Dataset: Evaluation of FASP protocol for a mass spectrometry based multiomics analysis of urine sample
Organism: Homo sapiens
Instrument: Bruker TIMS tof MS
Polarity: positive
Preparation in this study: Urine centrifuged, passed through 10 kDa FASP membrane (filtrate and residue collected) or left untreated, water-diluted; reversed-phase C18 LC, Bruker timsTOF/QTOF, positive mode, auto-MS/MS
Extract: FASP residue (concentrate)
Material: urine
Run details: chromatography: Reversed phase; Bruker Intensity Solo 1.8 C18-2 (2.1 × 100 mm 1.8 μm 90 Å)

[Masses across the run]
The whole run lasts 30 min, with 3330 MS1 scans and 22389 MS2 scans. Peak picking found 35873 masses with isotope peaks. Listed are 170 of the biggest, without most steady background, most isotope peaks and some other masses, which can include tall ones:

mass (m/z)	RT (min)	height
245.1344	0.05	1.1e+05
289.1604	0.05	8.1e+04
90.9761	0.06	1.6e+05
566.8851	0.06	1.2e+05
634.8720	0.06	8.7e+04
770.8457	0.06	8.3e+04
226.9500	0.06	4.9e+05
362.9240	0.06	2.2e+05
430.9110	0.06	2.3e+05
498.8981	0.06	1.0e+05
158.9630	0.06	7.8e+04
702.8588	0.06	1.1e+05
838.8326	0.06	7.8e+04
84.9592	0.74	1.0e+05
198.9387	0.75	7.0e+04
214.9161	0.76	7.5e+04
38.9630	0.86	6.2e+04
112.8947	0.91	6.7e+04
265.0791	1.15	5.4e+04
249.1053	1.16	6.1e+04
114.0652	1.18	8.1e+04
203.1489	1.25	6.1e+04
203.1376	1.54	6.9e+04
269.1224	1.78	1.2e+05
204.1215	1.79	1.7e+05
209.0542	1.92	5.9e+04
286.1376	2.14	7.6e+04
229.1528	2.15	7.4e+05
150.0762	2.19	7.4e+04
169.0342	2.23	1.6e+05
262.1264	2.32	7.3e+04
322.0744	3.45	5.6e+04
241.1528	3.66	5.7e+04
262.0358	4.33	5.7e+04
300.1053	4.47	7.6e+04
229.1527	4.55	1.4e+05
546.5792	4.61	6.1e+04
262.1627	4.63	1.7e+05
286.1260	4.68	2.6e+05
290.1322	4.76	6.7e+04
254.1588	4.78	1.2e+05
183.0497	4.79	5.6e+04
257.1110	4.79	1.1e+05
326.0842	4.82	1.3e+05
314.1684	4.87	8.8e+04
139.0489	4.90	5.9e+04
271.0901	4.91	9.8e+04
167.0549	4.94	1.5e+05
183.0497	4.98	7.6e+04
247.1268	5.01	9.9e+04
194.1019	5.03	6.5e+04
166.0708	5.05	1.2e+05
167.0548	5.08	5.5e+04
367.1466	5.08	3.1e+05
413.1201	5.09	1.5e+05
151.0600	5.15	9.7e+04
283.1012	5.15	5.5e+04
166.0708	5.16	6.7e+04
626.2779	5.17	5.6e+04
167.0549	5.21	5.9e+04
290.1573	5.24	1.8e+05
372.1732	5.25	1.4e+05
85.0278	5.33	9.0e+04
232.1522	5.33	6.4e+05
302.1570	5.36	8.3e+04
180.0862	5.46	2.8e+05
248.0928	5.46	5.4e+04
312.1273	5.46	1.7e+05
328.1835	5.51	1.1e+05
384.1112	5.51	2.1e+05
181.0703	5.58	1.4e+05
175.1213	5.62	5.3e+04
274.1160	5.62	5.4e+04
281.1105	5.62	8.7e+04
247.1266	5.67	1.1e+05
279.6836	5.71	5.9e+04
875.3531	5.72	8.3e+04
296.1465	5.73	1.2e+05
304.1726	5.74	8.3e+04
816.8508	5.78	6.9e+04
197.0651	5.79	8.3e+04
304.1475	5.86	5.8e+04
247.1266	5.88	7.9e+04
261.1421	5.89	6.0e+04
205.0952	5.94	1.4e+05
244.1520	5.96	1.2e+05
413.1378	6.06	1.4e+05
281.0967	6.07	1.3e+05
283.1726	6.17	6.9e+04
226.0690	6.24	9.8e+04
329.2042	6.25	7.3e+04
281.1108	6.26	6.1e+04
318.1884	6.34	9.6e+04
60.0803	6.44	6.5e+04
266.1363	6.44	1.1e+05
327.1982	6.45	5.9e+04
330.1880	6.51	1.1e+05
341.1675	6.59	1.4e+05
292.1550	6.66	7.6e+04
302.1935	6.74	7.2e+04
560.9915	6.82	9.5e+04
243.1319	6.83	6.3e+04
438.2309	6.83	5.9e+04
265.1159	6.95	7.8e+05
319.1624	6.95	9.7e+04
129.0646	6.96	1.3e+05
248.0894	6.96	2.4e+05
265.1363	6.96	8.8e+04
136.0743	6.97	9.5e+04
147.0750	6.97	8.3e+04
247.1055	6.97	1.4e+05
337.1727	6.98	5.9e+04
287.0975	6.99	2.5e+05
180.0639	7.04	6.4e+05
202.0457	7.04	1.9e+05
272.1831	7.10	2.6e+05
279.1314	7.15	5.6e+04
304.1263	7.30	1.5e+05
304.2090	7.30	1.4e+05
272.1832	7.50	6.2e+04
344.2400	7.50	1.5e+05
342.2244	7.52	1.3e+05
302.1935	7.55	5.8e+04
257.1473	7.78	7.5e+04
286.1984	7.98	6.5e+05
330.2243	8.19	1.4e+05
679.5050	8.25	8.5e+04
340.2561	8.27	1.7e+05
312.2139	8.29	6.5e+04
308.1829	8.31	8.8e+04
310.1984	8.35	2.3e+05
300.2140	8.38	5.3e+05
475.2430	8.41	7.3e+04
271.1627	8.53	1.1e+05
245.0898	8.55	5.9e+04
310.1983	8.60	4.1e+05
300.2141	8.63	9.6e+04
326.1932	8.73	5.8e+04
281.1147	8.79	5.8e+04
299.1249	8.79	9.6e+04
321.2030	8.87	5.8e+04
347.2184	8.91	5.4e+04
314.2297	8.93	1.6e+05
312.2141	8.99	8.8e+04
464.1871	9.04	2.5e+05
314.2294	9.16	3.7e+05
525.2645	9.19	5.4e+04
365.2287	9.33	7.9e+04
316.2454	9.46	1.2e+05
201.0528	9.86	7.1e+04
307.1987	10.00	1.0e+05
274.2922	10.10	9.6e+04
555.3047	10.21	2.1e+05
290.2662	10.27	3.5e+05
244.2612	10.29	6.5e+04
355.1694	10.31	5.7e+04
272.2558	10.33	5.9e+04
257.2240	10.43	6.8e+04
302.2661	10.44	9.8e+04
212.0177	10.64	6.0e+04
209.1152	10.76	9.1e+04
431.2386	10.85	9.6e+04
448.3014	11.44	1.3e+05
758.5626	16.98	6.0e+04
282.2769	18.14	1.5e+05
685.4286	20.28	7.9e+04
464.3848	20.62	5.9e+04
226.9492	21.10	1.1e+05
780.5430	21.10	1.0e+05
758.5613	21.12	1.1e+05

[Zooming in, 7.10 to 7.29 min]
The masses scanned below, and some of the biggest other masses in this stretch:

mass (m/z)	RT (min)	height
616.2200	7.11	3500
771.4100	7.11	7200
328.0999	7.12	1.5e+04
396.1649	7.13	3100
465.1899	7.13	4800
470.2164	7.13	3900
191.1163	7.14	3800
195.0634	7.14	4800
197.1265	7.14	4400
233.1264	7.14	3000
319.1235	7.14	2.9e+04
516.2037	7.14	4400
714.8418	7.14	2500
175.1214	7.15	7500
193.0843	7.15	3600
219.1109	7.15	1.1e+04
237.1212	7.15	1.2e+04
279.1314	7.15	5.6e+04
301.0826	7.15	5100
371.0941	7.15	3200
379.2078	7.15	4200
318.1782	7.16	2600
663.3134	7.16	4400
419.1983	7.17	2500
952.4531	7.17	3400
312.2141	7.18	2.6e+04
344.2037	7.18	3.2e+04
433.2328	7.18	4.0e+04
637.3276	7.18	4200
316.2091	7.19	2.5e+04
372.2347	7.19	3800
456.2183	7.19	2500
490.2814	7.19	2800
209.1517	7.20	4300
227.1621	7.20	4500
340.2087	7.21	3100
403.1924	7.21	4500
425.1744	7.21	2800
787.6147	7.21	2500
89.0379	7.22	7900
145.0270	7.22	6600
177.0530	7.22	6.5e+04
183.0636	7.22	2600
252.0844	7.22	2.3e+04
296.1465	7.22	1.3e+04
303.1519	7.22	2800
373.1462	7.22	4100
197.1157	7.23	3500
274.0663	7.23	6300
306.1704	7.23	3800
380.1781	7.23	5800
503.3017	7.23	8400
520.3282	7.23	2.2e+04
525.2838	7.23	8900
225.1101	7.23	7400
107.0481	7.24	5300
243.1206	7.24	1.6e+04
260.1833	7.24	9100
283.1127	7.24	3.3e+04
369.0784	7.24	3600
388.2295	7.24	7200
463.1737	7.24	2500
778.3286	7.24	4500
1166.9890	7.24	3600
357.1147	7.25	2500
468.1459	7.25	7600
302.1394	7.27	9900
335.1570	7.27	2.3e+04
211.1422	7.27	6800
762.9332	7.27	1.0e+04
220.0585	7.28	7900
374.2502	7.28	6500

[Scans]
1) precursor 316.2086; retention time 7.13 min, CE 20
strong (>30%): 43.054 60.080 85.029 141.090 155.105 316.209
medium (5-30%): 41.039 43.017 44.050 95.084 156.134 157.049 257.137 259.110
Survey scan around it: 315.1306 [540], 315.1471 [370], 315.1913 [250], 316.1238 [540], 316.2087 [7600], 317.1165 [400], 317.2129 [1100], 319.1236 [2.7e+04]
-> Fragments are those of a acylcarnitine. Mass fits CAR 9:1;O, C16H29NO5, as [M+H]+.
Peaks: 43.017 C2H3O+; 43.054 C3H7+; 60.080 C3H10N+; 85.029 C4H5O2+; 95.084 C7H11+; 141.090 C8H13O2+; 155.105 C9H15O2+; 157.049 C7H9O4+; 257.137 C13H21O5+; 316.209 C16H30NO5+ (precursor)

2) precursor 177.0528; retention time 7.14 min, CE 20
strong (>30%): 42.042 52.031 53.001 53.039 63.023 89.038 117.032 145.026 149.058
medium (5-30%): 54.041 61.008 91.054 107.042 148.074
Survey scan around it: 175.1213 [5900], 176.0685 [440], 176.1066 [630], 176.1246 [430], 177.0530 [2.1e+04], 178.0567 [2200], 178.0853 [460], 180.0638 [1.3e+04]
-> Ion formula C10H9O3+; adduct and structure open. Estimated probability 0.99.
Peaks: 53.001 C3HO+; 63.023 C5H3+; 89.038 C7H5+; 91.054 C7H7+; 117.032 C8H5O+; 149.058 C9H9O2+

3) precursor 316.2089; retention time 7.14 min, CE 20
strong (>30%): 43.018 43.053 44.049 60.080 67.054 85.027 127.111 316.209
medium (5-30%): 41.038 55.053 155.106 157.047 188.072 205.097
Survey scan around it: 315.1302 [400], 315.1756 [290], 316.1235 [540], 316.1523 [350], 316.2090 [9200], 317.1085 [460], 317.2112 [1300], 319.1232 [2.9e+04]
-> Lipid: CAR 9:1;O (C16H29NO5, [M+H]+).
Peaks: 41.038 C3H5+; 43.018 C2H3O+; 43.053 C3H7+; 44.049 C2H6N+; 55.053 C4H7+; 60.080 C3H10N+; 67.054 C5H7+; 85.027 C4H5O2+; 127.111 C8H15O+; 155.106 C9H15O2+; 316.209 C16H30NO5+ (precursor)

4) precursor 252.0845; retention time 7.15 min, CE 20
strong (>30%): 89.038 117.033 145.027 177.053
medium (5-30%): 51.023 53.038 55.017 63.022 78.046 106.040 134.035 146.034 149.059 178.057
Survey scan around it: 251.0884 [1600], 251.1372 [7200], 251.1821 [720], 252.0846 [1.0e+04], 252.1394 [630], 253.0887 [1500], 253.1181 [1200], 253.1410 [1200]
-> Ion formula C12H14NO5+; adduct and structure open. Estimated probability 0.99.
Peaks: 51.023 C4H3+; 53.038 C4H5+; 55.017 C3H3O+; 63.022 C5H3+; 78.046 C6H6+•; 89.038 C7H5+; 117.033 C8H5O+; 145.027 C9H5O2+; 149.059 C9H9O2+; 177.053 C10H9O3+

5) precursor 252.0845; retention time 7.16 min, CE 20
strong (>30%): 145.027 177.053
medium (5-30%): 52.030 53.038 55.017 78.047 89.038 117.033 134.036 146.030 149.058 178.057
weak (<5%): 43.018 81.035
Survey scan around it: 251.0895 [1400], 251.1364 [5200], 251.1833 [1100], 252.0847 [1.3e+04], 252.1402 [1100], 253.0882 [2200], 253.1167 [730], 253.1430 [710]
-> Ion formula C12H14NO5+; adduct and structure open. Estimated probability 0.99.
Peaks: 53.038 C4H5+; 55.017 C3H3O+; 89.038 C7H5+; 117.033 C8H5O+; 145.027 C9H5O2+; 149.058 C9H9O2+; 177.053 C10H9O3+

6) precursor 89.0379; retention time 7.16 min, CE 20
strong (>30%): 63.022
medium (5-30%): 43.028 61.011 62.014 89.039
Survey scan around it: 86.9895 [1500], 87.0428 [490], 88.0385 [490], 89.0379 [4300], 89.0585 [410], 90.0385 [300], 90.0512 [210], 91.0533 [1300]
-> Elutes with scan 2, which has this ion among its fragments, so it may be a piece broken off in the ion source. From this scan alone: Ion formula probably C7H5+. Estimated probability 0.66.
Peaks: 63.022 C5H3+

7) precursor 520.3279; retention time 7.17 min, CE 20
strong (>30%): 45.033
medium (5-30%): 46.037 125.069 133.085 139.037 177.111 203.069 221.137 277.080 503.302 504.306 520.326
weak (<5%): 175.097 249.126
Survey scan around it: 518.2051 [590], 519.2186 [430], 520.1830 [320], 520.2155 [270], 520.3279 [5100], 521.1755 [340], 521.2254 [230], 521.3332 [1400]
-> [M+NH4]+ of C22H46O12; best candidate, uncertain: undecaethylene glycol, OCCOCCOCCOCCOCCOCCOCCOCCOCCOCCOCCO. Estimated probability 0.63.
Peaks: 45.033 C2H5O+; 133.085 C6H13O3+; 139.037 C7H7O3+; 177.111 C8H17O4+; 203.069 C12H11O3+; 221.137 C10H21O5+; 249.126 C18H17O+; 503.302 C22H47O12+; 520.326 C22H50NO12+ (precursor)
Ranked candidates for C22H46O12 [M+NH4]+: undecaethylene glycol, OCCOCCOCCOCCOCCOCCOCCOCCOCCOCCOCCO 0.63; other 0.37

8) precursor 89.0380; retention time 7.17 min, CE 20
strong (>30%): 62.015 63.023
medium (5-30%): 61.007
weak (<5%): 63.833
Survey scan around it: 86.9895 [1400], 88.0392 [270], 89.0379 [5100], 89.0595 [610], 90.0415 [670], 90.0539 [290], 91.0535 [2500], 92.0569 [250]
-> Appears at about the same time as scan 2, whose fragments include this mass, so it may be a piece formed before the scan. Without that clue: Ion formula probably C7H5+. Estimated probability 0.66.
Peaks: 63.023 C5H3+

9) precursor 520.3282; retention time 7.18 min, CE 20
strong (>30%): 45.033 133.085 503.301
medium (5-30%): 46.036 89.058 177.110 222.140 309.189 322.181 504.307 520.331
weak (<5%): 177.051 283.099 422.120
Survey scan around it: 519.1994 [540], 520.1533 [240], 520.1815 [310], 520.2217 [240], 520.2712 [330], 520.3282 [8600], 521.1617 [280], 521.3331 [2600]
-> [M+NH4]+ of C22H46O12, probably undecaethylene glycol, OCCOCCOCCOCCOCCOCCOCCOCCOCCOCCOCCO. Estimated probability 0.83.
Peaks: 45.033 C2H5O+; 133.085 C6H13O3+; 503.301 C22H47O12+; 520.331 C22H50NO12+ (precursor)
Ranked candidates for C22H46O12 [M+NH4]+: undecaethylene glycol, OCCOCCOCCOCCOCCOCCOCCOCCOCCOCCOCCO 0.83; other 0.17

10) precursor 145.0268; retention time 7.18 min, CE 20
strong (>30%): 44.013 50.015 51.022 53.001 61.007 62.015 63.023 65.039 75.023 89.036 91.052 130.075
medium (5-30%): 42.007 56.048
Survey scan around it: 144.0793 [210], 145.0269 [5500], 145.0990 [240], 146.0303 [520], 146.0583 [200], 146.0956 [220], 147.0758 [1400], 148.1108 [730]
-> Comes out with scan 4, whose fragments include this mass, so it may be a piece formed before the scan. Without that clue: Ion formula probably C9H5O2+. A better scan would help confirm this.

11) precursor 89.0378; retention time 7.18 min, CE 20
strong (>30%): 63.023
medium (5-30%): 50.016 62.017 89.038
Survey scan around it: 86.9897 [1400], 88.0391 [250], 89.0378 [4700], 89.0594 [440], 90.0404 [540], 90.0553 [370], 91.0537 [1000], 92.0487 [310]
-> Comes out with scan 2, which has this ion among its fragments, so it may be a piece broken off in the ion source. From this scan alone: Ion formula probably C7H5+. Estimated probability 0.66.
Peaks: 50.016 C4H2+•; 63.023 C5H3+; 89.038 C7H5+ (precursor)

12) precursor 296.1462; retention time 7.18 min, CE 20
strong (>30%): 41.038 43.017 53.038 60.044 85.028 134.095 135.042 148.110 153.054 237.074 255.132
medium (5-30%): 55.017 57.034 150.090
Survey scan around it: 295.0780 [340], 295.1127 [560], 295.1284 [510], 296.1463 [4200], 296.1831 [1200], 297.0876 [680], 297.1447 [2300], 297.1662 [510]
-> Ion formula probably C15H22NO5+. Estimated probability 0.57.
Peaks: 41.038 C3H5+; 43.017 C2H3O+; 53.038 C4H5+; 55.017 C3H3O+; 57.034 C3H5O+; 60.044 C2H6NO+; 85.028 C4H5O2+; 134.095 C9H12N+; 135.042 C8H7O2+; 148.110 C10H14N+; 150.090 C9H12NO+; 153.054 C8H9O3+; 237.074 C12H13O5+

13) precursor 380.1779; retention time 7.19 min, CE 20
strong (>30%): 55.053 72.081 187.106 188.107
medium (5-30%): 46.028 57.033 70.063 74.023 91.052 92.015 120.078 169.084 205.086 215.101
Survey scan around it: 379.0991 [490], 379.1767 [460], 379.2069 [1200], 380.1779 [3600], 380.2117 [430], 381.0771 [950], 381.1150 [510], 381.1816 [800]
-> Ion formula probably C18H26N3O6+. This spectrum alone may not be enough to confirm it. Estimated probability 0.64.
Peaks: 46.028 CH4NO+; 55.053 C4H7+; 57.033 C3H5O+; 72.081 C4H10N+; 74.023 C2H4NO2+; 169.084 C9H13O3+; 187.106 C8H15N2O3+; 215.101 C9H15N2O4+
Ranked candidates for C18H25N3O6 [M+H]+: Phe-Asp-Val, CC(C)C(NC(=O)C(CC(=O)O)NC(=O)C(N)Cc1ccccc1)C(=O)O 0.08; Val-Asp-Phe, CC(C)C(N)C(=O)NC(CC(=O)O)C(=O)NC(Cc1ccccc1)C(=O)O 0.04; other 0.88

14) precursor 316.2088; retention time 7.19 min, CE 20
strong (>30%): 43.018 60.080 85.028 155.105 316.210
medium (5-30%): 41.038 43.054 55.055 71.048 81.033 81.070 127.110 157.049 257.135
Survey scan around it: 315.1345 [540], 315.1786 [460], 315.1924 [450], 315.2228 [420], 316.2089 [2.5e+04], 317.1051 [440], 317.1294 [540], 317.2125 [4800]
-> CAR 9:1;O, C16H29NO5, [M+H]+; acylcarnitine by its class-specific fragments.
Peaks: 41.038 C3H5+; 43.018 C2H3O+; 43.054 C3H7+; 55.055 C4H7+; 60.080 C3H10N+; 71.048 C4H7O+; 81.033 C5H5O+; 81.070 C6H9+; 85.028 C4H5O2+; 127.110 C8H15O+; 155.105 C9H15O2+; 157.049 C7H9O4+; 316.210 C16H30NO5+ (precursor)

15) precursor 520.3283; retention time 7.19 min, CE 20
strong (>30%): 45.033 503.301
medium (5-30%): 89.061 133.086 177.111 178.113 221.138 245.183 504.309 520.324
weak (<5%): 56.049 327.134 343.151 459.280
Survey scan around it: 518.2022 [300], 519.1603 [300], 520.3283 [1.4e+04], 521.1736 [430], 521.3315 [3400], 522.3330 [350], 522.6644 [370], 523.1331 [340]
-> [M+NH4]+ of C22H46O12, probably undecaethylene glycol, OCCOCCOCCOCCOCCOCCOCCOCCOCCOCCOCCO. Estimated probability 0.83. Class: Organooxygen compounds.
Peaks: 45.033 C2H5O+; 133.086 C6H13O3+; 177.111 C8H17O4+; 520.324 C22H50NO12+ (precursor)
Ranked candidates for C22H46O12 [M+NH4]+: undecaethylene glycol, OCCOCCOCCOCCOCCOCCOCCOCCOCCOCCOCCO 0.83; other 0.17

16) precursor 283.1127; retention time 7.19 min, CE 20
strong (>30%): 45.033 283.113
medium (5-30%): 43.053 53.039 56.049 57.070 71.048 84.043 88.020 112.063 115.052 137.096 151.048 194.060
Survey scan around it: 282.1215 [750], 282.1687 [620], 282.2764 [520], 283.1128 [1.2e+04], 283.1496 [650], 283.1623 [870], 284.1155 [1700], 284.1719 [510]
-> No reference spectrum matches. No formula scored well. Small ions: 84.043 C4H6NO+, 56.049 C3H6N+, 45.033 C2H5O+. Commonly read as 84.043 (glutamate or glutamine fragment), though other structures fit.

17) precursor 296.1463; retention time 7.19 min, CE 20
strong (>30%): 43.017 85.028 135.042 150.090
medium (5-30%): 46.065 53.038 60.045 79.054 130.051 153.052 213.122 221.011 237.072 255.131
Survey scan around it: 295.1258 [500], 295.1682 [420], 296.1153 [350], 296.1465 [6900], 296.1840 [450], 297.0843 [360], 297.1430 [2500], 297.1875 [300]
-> Ion formula probably C15H22NO5+. Estimated probability 0.81.
Peaks: 43.017 C2H3O+; 46.065 C2H8N+; 53.038 C4H5+; 79.054 C6H7+; 85.028 C4H5O2+; 135.042 C8H7O2+; 150.090 C9H12NO+

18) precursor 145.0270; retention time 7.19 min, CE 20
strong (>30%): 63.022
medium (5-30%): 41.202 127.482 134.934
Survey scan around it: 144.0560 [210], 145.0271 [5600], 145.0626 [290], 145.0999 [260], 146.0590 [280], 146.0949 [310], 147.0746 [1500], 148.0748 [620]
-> Appears at about the same time as scan 4, whose fragments include this mass, so it may be a piece broken off in the ion source. From this scan alone: Ion formula probably C9H5O2+. A better scan would help confirm this. Estimated probability 0.82.
Peaks: 63.022 C5H3+

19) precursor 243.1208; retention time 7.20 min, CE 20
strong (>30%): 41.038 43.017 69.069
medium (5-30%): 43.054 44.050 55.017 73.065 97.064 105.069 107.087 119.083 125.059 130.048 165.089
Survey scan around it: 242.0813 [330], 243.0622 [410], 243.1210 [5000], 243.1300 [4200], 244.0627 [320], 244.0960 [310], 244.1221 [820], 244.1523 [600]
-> Ion formula probably C12H19O5+. A better scan would help confirm this. Estimated probability 0.83. The spectrum may be mixed.
Peaks: 41.038 C3H5+; 43.017 C2H3O+; 43.054 C3H7+; 55.017 C3H3O+; 69.069 C5H9+; 97.064 C6H9O+; 105.069 C8H9+; 125.059 C7H9O2+; 165.089 C10H13O2+

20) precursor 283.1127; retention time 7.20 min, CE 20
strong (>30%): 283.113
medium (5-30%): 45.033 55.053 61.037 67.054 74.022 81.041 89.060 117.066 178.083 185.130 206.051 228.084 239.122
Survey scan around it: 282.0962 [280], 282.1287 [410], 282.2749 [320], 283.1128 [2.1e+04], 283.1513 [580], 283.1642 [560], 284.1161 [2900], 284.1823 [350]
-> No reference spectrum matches. No formula scored well. Small ions: 67.054 C5H7+, 55.053 C4H7+.

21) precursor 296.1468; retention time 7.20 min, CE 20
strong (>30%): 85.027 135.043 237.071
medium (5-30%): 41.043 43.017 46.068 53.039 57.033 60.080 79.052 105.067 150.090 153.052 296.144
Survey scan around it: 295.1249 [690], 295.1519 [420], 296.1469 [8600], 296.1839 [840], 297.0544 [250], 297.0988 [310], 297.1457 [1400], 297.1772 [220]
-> Ion formula probably C15H22NO5+. Estimated probability 0.57.
Peaks: 43.017 C2H3O+; 53.039 C4H5+; 57.033 C3H5O+; 60.080 C3H10N+; 85.027 C4H5O2+; 135.043 C8H7O2+; 150.090 C9H12NO+; 296.144 C15H22NO5+ (precursor)

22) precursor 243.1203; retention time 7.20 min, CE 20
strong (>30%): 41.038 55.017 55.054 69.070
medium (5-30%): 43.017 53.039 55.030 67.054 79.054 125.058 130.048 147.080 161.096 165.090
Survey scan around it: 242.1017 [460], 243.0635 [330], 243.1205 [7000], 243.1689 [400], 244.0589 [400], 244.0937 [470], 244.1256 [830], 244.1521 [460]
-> C12H19O5+; most likely C12H18O5 as [M+H]+. No structure assigned. Estimated probability 0.92.
Peaks: 41.038 C3H5+; 43.017 C2H3O+; 53.039 C4H5+; 55.017 C3H3O+; 55.054 C4H7+; 67.054 C5H7+; 69.070 C5H9+; 79.054 C6H7+; 125.058 C7H9O2+; 147.080 C10H11O+; 161.096 C11H13O+; 165.090 C10H13O2+

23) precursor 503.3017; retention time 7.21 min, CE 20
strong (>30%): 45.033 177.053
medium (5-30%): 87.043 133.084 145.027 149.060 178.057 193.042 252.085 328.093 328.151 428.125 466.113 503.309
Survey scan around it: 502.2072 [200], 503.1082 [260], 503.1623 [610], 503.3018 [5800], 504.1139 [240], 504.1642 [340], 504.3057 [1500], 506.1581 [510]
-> Comes out with scan 9, and the two masses fit one molecule, C22H46O12, as [M+NH4]+ there and [M+H]+ here. So this ion is probably C22H47O12+.
Peaks: 45.033 C2H5O+; 87.043 C4H7O2+; 133.084 C6H13O3+; 145.027 C9H5O2+; 177.053 C10H9O3+

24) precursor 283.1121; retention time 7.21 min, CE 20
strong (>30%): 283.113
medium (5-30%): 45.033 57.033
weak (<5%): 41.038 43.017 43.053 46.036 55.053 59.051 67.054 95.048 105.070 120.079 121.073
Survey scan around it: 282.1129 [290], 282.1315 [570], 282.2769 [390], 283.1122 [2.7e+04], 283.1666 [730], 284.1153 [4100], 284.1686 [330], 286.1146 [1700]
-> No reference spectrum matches. No formula scored well. Small ions: 95.048 C6H7O+, 67.054 C5H7+, 57.033 C3H5O+, 45.033 C2H5O+, 43.053 C3H7+, 41.038 C3H5+.

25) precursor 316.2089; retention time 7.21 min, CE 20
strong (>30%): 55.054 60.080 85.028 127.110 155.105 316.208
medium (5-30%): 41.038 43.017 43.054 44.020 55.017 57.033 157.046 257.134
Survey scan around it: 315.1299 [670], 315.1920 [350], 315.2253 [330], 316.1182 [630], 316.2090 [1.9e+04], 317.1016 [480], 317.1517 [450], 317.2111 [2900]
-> [M+H]+ of CAR 9:1;O, C16H29NO5 (rule-based lipid annotation).
Peaks: 41.038 C3H5+; 43.017 C2H3O+; 43.054 C3H7+; 55.017 C3H3O+; 55.054 C4H7+; 57.033 C3H5O+; 60.080 C3H10N+; 85.028 C4H5O2+; 127.110 C8H15O+; 155.105 C9H15O2+; 316.208 C16H30NO5+ (precursor)

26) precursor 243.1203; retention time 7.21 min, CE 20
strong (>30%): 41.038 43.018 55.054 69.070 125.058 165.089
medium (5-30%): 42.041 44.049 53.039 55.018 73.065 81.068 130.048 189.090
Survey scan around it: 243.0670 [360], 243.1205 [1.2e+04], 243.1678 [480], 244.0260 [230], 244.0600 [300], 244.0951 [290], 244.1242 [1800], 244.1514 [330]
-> Ion formula probably C12H19O5+. Estimated probability 0.85.
Peaks: 41.038 C3H5+; 43.018 C2H3O+; 53.039 C4H5+; 55.018 C3H3O+; 55.054 C4H7+; 69.070 C5H9+; 73.065 C4H9O+; 125.058 C7H9O2+; 189.090 C12H13O2+

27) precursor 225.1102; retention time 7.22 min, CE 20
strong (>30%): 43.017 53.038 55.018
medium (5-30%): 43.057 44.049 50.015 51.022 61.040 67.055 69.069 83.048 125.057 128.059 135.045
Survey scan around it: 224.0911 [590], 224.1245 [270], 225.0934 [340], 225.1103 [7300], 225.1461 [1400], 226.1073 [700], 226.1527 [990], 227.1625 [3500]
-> Ion formula probably C12H17O4+. Estimated probability 0.78.
Peaks: 43.017 C2H3O+; 50.015 C4H2+•; 51.022 C4H3+; 53.038 C4H5+; 55.018 C3H3O+; 69.069 C5H9+; 83.048 C5H7O+

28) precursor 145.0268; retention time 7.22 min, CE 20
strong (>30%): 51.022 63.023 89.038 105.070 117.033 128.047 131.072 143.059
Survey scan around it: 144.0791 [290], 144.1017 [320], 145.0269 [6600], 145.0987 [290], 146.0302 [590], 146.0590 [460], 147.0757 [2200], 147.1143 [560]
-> Comes out with scan 4, which has this ion among its fragments, so it may be a piece formed before the scan. Going by this scan only: Ion formula probably C9H5O2+. A better scan would help confirm this.

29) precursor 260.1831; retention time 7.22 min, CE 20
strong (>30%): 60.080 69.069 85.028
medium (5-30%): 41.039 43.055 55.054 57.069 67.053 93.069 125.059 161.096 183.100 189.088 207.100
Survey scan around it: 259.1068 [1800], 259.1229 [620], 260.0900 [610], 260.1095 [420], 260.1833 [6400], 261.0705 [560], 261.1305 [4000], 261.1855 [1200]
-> Ion formula C13H26NO4+; adduct and structure open. Estimated probability 0.93.
Peaks: 41.039 C3H5+; 55.054 C4H7+; 57.069 C4H9+; 60.080 C3H10N+; 67.053 C5H7+; 69.069 C5H9+; 85.028 C4H5O2+; 93.069 C7H9+; 125.059 C7H9O2+; 161.096 C11H13O+; 183.100 C10H15O3+

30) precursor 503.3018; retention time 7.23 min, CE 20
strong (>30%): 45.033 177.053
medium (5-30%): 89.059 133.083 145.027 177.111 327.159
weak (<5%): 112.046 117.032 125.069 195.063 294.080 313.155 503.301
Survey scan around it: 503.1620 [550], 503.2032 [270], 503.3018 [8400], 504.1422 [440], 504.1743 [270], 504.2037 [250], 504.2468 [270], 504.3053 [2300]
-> Elutes with scan 9, and the two masses fit one molecule, C22H46O12, as [M+NH4]+ there and [M+H]+ here. [M+H]+ of C22H46O12, probably undecaethylene glycol, OCCOCCOCCOCCOCCOCCOCCOCCOCCOCCOCCO. Estimated probability 0.83.
Peaks: 45.033 C2H5O+; 89.059 C4H9O2+; 145.027 C9H5O2+; 177.053 C10H9O3+; 177.111 C8H17O4+; 195.063 C10H11O4+; 503.301 C22H47O12+ (precursor)
Ranked candidates for C22H46O12 [M+H]+: undecaethylene glycol, OCCOCCOCCOCCOCCOCCOCCOCCOCCOCCOCCO 0.83; other 0.17

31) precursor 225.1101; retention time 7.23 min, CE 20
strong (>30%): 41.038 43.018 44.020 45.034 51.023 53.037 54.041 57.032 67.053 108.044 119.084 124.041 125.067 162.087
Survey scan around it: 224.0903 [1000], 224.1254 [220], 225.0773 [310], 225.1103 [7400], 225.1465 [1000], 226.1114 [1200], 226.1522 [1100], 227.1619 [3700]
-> Ion formula probably C12H17O4+.

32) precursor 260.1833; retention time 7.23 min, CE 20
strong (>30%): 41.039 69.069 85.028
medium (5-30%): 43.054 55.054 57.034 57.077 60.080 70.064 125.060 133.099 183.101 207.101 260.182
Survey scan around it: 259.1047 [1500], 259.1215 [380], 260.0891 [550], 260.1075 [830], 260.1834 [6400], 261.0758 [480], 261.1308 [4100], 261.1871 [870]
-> Ion formula C13H26NO4+; adduct and structure open. Estimated probability 0.99.
Peaks: 41.039 C3H5+; 43.054 C3H7+; 55.054 C4H7+; 57.034 C3H5O+; 60.080 C3H10N+; 69.069 C5H9+; 70.064 C4H8N+; 85.028 C4H5O2+; 183.101 C10H15O3+; 260.182 C13H26NO4+ (precursor)

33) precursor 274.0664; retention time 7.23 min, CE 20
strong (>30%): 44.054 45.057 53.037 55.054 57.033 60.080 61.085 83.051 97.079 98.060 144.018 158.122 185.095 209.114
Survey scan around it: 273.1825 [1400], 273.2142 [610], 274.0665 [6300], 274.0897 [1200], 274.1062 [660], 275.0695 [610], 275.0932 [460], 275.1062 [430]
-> Ion formula C12H13NNaO5+; adduct and structure open. Another ion of the same compound would help confirm this.

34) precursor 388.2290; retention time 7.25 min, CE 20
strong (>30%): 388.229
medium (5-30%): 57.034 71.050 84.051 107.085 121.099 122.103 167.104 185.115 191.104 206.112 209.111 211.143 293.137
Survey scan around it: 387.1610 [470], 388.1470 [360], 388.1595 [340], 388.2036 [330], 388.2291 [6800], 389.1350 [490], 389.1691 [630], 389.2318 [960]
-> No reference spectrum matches. No formula scored well. Small ions: 107.085 C8H11+.

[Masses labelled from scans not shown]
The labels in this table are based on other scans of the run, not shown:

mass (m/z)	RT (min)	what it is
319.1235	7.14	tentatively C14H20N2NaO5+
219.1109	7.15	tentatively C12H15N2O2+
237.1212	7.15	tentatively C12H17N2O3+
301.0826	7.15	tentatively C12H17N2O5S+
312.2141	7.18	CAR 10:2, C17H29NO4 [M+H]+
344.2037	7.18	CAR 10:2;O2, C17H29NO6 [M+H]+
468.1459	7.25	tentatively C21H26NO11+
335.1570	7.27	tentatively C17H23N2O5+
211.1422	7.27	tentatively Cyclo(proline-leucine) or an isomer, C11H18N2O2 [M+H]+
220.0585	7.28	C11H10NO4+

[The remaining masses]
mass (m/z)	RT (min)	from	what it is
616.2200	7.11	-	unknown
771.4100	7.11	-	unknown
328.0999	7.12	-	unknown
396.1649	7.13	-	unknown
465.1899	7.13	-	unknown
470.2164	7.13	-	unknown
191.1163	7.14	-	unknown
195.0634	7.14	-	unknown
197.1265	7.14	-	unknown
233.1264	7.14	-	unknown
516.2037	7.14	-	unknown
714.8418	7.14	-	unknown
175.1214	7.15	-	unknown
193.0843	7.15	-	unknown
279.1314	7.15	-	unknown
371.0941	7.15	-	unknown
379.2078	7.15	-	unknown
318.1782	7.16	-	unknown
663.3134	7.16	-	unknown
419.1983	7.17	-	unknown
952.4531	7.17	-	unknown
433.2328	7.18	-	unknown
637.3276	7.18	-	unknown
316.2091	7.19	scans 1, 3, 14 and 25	CAR 9:1;O, C16H29NO5 [M+H]+
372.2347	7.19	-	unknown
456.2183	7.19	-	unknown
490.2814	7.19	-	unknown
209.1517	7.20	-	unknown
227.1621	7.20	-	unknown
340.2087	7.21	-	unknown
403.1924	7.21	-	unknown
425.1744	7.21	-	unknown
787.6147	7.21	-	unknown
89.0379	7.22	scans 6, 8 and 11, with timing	C7H5+, probably an in-source fragment of the molecule that gives 177.0530 (C10H9O3+)
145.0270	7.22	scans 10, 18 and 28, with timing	C9H5O2+, probably an in-source fragment of the molecule that gives 252.0844 (C12H14NO5+)
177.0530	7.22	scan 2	C10H9O3+
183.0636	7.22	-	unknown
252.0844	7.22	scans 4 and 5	C12H14NO5+
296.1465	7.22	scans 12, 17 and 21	tentatively C15H22NO5+
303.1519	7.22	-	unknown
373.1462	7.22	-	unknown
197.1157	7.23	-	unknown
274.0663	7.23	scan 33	probably C12H13NNaO5+
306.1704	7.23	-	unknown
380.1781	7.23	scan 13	tentatively C18H26N3O6+
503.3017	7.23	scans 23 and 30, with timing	probably [M+H]+ of the molecule that gives 520.3282 (likely undecaethylene glycol), usually a lab contaminant
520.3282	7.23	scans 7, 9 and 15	likely undecaethylene glycol, C22H46O12 [M+NH4]+, usually a lab contaminant
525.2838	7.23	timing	probably [M+Na]+ of the molecule that gives 520.3282 (likely undecaethylene glycol), usually a lab contaminant
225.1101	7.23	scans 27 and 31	tentatively C12H17O4+
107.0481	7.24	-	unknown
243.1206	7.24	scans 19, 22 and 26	probably C12H18O5 [M+H]+
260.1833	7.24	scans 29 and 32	C13H26NO4+
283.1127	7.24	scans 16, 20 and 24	unknown
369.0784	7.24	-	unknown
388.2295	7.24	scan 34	unknown
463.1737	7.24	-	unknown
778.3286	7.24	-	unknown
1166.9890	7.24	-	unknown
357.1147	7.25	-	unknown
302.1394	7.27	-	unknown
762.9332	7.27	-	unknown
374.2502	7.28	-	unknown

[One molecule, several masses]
- At 7.23 min, 3 masses probably come from one molecule, likely undecaethylene glycol (C22H46O12), usually a lab contaminant: 520.3282 [M+NH4]+, 503.3017 [M+H]+ and 525.2838 [M+Na]+.